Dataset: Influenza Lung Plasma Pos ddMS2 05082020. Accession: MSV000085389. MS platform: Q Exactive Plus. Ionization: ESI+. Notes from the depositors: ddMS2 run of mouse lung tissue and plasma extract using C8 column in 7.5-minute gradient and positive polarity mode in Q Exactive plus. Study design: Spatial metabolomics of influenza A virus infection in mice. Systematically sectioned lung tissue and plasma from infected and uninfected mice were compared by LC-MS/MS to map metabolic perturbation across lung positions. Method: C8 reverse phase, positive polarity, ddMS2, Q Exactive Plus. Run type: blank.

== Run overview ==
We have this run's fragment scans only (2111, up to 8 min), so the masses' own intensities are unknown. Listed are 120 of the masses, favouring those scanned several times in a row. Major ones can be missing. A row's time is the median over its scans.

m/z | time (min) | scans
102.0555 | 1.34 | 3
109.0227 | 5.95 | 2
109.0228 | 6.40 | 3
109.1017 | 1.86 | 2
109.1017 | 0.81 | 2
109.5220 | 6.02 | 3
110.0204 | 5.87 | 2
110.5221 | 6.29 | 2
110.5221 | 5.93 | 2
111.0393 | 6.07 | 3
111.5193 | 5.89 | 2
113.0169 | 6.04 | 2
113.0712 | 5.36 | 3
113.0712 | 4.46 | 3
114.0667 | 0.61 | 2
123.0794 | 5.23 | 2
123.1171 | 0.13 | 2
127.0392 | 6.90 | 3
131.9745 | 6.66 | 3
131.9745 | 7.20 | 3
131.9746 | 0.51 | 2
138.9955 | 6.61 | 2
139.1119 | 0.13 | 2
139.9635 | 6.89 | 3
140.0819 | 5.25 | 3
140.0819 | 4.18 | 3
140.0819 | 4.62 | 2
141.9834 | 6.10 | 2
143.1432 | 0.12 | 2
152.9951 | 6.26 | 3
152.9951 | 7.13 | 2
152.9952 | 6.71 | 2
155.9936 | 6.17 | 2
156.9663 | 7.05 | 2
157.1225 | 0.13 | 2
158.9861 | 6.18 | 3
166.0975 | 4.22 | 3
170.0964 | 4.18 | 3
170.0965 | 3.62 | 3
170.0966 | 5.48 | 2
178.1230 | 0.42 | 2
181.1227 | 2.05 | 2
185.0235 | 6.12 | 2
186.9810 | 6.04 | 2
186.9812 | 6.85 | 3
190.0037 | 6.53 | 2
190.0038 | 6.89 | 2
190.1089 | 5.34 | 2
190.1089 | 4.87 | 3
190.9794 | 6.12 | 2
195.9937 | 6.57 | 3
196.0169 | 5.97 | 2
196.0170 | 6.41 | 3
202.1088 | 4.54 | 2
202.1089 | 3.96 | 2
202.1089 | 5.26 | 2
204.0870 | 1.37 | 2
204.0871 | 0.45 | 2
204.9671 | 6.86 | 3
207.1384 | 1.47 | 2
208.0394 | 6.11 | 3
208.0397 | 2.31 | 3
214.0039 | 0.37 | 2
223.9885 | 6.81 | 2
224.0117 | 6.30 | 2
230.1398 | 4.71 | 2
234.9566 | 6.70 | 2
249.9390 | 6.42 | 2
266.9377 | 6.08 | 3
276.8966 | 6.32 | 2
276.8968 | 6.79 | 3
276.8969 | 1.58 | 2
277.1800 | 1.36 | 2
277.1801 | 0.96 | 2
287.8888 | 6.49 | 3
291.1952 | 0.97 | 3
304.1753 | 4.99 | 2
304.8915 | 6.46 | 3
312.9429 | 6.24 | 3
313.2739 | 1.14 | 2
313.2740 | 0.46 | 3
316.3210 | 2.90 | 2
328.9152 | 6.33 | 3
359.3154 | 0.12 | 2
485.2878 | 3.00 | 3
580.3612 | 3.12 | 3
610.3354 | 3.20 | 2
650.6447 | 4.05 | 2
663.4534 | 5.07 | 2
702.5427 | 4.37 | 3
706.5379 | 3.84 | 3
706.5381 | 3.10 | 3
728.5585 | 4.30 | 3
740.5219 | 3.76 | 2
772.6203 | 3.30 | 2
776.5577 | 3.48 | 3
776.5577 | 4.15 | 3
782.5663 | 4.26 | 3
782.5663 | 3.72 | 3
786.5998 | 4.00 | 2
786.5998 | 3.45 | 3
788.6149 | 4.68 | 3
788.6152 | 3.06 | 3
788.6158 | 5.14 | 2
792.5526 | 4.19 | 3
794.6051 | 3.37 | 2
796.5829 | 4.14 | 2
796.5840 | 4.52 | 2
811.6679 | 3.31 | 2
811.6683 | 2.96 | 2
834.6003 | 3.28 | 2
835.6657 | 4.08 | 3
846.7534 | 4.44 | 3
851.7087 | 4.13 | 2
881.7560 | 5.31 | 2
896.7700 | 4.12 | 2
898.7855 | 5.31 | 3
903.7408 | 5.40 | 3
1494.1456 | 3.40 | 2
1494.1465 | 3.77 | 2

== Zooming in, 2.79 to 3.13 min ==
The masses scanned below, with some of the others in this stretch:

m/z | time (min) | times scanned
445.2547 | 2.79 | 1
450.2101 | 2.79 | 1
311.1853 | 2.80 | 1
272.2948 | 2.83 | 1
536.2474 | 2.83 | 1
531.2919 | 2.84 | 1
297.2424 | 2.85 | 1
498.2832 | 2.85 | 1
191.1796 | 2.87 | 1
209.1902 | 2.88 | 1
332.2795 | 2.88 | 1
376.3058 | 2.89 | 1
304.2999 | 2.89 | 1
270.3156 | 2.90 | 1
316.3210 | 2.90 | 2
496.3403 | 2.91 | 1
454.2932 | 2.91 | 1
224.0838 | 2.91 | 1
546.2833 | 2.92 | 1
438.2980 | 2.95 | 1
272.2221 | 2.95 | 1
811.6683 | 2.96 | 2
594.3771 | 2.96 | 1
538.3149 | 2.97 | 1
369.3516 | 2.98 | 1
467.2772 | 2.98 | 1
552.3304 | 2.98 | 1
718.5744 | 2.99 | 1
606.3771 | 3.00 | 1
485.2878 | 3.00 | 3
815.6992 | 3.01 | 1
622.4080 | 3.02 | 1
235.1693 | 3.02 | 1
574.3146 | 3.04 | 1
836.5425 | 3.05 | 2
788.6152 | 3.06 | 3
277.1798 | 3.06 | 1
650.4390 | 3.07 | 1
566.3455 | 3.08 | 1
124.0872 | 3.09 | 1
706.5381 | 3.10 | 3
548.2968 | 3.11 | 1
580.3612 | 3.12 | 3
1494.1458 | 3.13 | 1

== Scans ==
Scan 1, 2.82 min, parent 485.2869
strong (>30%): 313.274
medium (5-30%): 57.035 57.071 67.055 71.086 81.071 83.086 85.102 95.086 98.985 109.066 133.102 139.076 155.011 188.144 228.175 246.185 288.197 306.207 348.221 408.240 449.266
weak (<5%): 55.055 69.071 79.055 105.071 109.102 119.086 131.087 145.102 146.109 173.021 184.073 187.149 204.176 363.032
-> Fragments: 98.985 H4O4P+, 95.086 C7H11+, 71.086 C5H11+, 57.071 C4H9+. Tentative composition C22H46O9P+.

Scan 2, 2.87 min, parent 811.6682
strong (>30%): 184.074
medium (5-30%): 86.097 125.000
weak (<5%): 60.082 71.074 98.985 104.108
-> Fragment formulas: 184.074 C5H15NO4P+, 125.000 C2H6O4P+, 86.097 C5H12N+, 60.082 C3H10N+. sphingomyelin; SM 42:3;O2; C47H91N2O6P; [M+H]+. Only the total of carbons and double bonds is known.

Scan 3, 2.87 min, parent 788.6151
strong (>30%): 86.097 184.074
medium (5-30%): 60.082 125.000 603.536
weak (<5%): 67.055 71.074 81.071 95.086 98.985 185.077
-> Fragment formulas: 603.536 C39H71O4+, 184.074 C5H15NO4P+, 125.000 C2H6O4P+, 86.097 C5H12N+, 60.082 C3H10N+. Fragments are those of a phosphatidylcholine. Mass fits PC 36:1, C44H86NO8P, as [M+H]+.

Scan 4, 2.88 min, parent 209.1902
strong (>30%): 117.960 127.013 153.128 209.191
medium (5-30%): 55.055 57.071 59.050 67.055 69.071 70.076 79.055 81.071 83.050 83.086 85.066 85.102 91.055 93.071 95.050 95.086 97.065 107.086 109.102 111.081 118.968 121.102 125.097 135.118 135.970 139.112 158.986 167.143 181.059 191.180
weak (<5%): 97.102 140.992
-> Precursor loses H2O to 191.180, C3H6 to 167.143, C4H8 to 153.128. Assigned product ions: 153.128 C10H17O+, 95.086 C7H11+. Ion formula C14H25O+; adduct and structure open. Estimated probability 1.00.

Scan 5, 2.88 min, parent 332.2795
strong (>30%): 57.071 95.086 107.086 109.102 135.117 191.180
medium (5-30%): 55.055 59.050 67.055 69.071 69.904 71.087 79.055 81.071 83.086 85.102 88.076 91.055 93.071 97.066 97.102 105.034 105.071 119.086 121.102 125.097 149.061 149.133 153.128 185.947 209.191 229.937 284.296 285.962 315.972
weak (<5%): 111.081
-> Assigned product ions: 135.117 C10H15+, 121.102 C9H13+, 109.102 C8H13+, 107.086 C8H11+, 95.086 C7H11+, 57.071 C4H9+. Likely formula C18H34O4 ([M+NH4]+, ion C18H38NO4+). Estimated probability 0.86.
Structure candidates for C18H34O4 [M+NH4]+, most likely first:
  CC(C)CC(C)(C#CC(C)(CC(C)C)OCCO)OCCO 0.29
  other 0.71

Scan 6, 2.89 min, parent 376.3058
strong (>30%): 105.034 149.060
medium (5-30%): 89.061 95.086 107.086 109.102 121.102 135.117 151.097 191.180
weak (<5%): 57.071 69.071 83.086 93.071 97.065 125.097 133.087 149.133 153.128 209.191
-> Peaks explained: 191.180 C14H23+, 149.060 C9H9O2+, 135.117 C10H15+, 105.034 C7H5O+. Likely formula C20H38O5 ([M+NH4]+, ion C20H42NO5+). Estimated probability 0.85.

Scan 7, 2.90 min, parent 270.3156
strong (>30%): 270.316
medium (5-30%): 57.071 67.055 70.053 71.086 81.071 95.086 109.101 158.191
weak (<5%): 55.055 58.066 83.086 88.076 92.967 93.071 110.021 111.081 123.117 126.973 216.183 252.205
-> Assigned ions: 158.191 C10H24N+, 57.071 C4H9+. Ion formula C18H40N+; adduct and structure open.

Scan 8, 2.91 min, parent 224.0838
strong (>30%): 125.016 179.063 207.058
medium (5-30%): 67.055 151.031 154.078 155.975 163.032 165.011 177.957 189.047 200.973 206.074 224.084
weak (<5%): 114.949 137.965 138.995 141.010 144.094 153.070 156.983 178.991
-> Fragments: 207.058 C12H12ClO+, 179.063 C11H12Cl+, 163.032 C10H8Cl+, 125.016 C7H6Cl+. Ion formula C12H15ClNO+; adduct and structure open. Estimated probability 1.00. Likely class: Benzene and substituted derivatives.

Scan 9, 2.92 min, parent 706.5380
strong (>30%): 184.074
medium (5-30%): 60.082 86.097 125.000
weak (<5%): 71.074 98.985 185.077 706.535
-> Fragments: 184.074 C5H15NO4P+, 125.000 C2H6O4P+, 86.097 C5H12N+, 60.082 C3H10N+. [M+H]+ of PC 30:0, C38H76NO8P (rule-based lipid annotation). Sum composition; the individual chains are not resolved.

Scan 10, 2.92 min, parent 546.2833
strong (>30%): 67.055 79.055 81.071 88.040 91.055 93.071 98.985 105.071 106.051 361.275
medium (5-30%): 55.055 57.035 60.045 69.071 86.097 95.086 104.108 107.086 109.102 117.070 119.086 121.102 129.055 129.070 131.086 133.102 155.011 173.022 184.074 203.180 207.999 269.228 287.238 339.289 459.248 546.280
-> Assigned ions: 361.275 C23H37O3+, 98.985 H4O4P+, 88.040 C3H6NO2+, 67.055 C5H7+. Probably LPS 20:4, C26H44NO9P, as [M+H]+. Estimated probability 0.90.

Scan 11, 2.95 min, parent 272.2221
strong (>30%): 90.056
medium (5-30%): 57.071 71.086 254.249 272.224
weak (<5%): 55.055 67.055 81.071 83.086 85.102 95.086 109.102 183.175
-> Fragment formulas: 95.086 C7H11+, 90.056 C3H8NO2+, 71.086 C5H11+, 57.071 C4H9+. Likely formula C15H29NO3 ([M+H]+, ion C15H30NO3+). Estimated probability 0.97. Likely class: Carboxylic acids and derivatives.

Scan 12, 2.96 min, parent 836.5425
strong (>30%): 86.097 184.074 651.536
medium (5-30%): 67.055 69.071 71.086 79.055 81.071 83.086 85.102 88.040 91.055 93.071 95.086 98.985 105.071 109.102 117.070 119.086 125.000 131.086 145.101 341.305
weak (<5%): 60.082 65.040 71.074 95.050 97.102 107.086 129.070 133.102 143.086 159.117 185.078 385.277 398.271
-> Assigned product ions: 184.074 C5H15NO4P+, 91.055 C7H7+, 86.097 C5H12N+. Ion formula C46H79NO10P+; adduct and structure open. Estimated probability 0.98. Likely class: Glycerophospholipids.

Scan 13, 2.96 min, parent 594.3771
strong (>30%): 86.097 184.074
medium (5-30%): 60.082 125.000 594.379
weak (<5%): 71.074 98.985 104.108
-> Fragment formulas: 184.074 C5H15NO4P+, 125.000 C2H6O4P+, 86.097 C5H12N+. Probably PC 21:1;O, C29H57NO9P, as [M]+. Estimated probability 0.85.

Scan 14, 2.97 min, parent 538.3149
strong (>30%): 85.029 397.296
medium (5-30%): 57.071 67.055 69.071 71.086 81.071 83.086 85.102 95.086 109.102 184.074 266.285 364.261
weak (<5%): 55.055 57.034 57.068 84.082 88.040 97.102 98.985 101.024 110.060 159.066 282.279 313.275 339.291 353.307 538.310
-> Fragment formulas: 397.296 C23H41O5+, 85.029 C4H5O2+, 71.086 C5H11+, 57.071 C4H9+. Tentative composition C25H49NO9P+. Estimated probability 0.82. Likely class: Glycerophospholipids.

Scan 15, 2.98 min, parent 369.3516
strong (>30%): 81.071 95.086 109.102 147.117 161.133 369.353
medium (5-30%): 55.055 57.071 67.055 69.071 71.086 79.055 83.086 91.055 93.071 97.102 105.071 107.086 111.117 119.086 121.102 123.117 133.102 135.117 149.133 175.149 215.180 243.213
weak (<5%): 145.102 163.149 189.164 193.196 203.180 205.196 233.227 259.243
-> Peaks explained: 161.133 C12H17+, 147.117 C11H15+, 135.117 C10H15+, 109.102 C8H13+, 95.086 C7H11+, 81.071 C6H9+. Ion formula C27H45+; adduct and structure open. Estimated probability 1.00. Likely class: Steroids and steroid derivatives.

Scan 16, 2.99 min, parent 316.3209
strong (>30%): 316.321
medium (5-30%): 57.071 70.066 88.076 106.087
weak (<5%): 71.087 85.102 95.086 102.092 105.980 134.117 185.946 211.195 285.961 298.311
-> Fragment formulas: 298.311 C19H40NO+, 85.102 C6H13+, 71.087 C5H11+, 57.071 C4H9+. Ion formula C19H42NO2+; adduct and structure open. Estimated probability 1.00.

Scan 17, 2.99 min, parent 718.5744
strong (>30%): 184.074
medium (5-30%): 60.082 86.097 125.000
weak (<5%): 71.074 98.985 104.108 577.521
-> Fragment formulas: 184.074 C5H15NO4P+, 125.000 C2H6O4P+, 86.097 C5H12N+, 60.082 C3H10N+. Lipid: PC O-32:1 (C40H80NO7P, [M+H]+).

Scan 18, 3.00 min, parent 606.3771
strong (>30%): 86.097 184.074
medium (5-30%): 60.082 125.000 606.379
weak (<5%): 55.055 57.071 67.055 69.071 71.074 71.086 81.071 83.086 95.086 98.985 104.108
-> Fragment formulas: 184.074 C5H15NO4P+, 86.097 C5H12N+. Tentatively the lipid PC 22:2;O (C30H56NO9P, [M+H]+). Estimated probability 0.55.

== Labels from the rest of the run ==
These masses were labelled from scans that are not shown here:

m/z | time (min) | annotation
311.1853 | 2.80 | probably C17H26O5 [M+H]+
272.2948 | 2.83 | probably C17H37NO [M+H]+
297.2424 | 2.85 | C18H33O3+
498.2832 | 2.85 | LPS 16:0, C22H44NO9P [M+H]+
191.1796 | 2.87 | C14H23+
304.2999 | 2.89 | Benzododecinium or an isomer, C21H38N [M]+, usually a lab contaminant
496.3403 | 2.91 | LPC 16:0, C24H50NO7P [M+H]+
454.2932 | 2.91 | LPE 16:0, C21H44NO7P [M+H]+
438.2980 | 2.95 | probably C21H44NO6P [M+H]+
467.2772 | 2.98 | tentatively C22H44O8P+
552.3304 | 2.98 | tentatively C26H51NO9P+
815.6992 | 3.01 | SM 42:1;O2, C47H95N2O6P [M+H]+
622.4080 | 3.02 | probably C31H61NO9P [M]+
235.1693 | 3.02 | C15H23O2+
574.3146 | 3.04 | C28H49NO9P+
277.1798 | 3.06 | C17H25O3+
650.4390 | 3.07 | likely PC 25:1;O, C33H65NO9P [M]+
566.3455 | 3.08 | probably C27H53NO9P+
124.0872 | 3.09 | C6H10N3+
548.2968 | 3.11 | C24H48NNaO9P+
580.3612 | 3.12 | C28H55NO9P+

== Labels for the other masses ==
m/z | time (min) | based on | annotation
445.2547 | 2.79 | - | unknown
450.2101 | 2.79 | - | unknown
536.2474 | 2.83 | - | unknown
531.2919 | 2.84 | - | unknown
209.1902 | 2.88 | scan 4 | C14H25O+
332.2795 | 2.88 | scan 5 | probably C18H34O4 [M+NH4]+
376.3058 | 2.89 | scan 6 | probably C20H38O5 [M+NH4]+
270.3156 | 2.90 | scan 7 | probably C18H40N+
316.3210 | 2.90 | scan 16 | C19H42NO2+
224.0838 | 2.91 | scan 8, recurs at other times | C12H15ClNO+ (perhaps background, or a peak's tail)
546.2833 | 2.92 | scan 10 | likely LPS 20:4, C26H44NO9P [M+H]+
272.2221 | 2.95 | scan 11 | probably C15H29NO3 [M+H]+
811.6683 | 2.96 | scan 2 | SM 42:3;O2, C47H91N2O6P [M+H]+
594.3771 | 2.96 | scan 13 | likely PC 21:1;O, C29H57NO9P [M]+
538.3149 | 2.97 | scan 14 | tentatively C25H49NO9P+
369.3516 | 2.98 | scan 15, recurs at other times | C27H45+ (perhaps background, or a peak's tail)
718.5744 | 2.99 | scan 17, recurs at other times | PC O-32:1, C40H80NO7P [M+H]+ (perhaps background, or a peak's tail)
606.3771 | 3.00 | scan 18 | tentatively PC 22:2;O, C30H56NO9P [M+H]+
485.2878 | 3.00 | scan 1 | tentatively C22H46O9P+
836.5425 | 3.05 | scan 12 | C46H79NO10P+
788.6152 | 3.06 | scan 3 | PC 36:1, C44H86NO8P [M+H]+
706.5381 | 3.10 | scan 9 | PC 30:0, C38H76NO8P [M+H]+
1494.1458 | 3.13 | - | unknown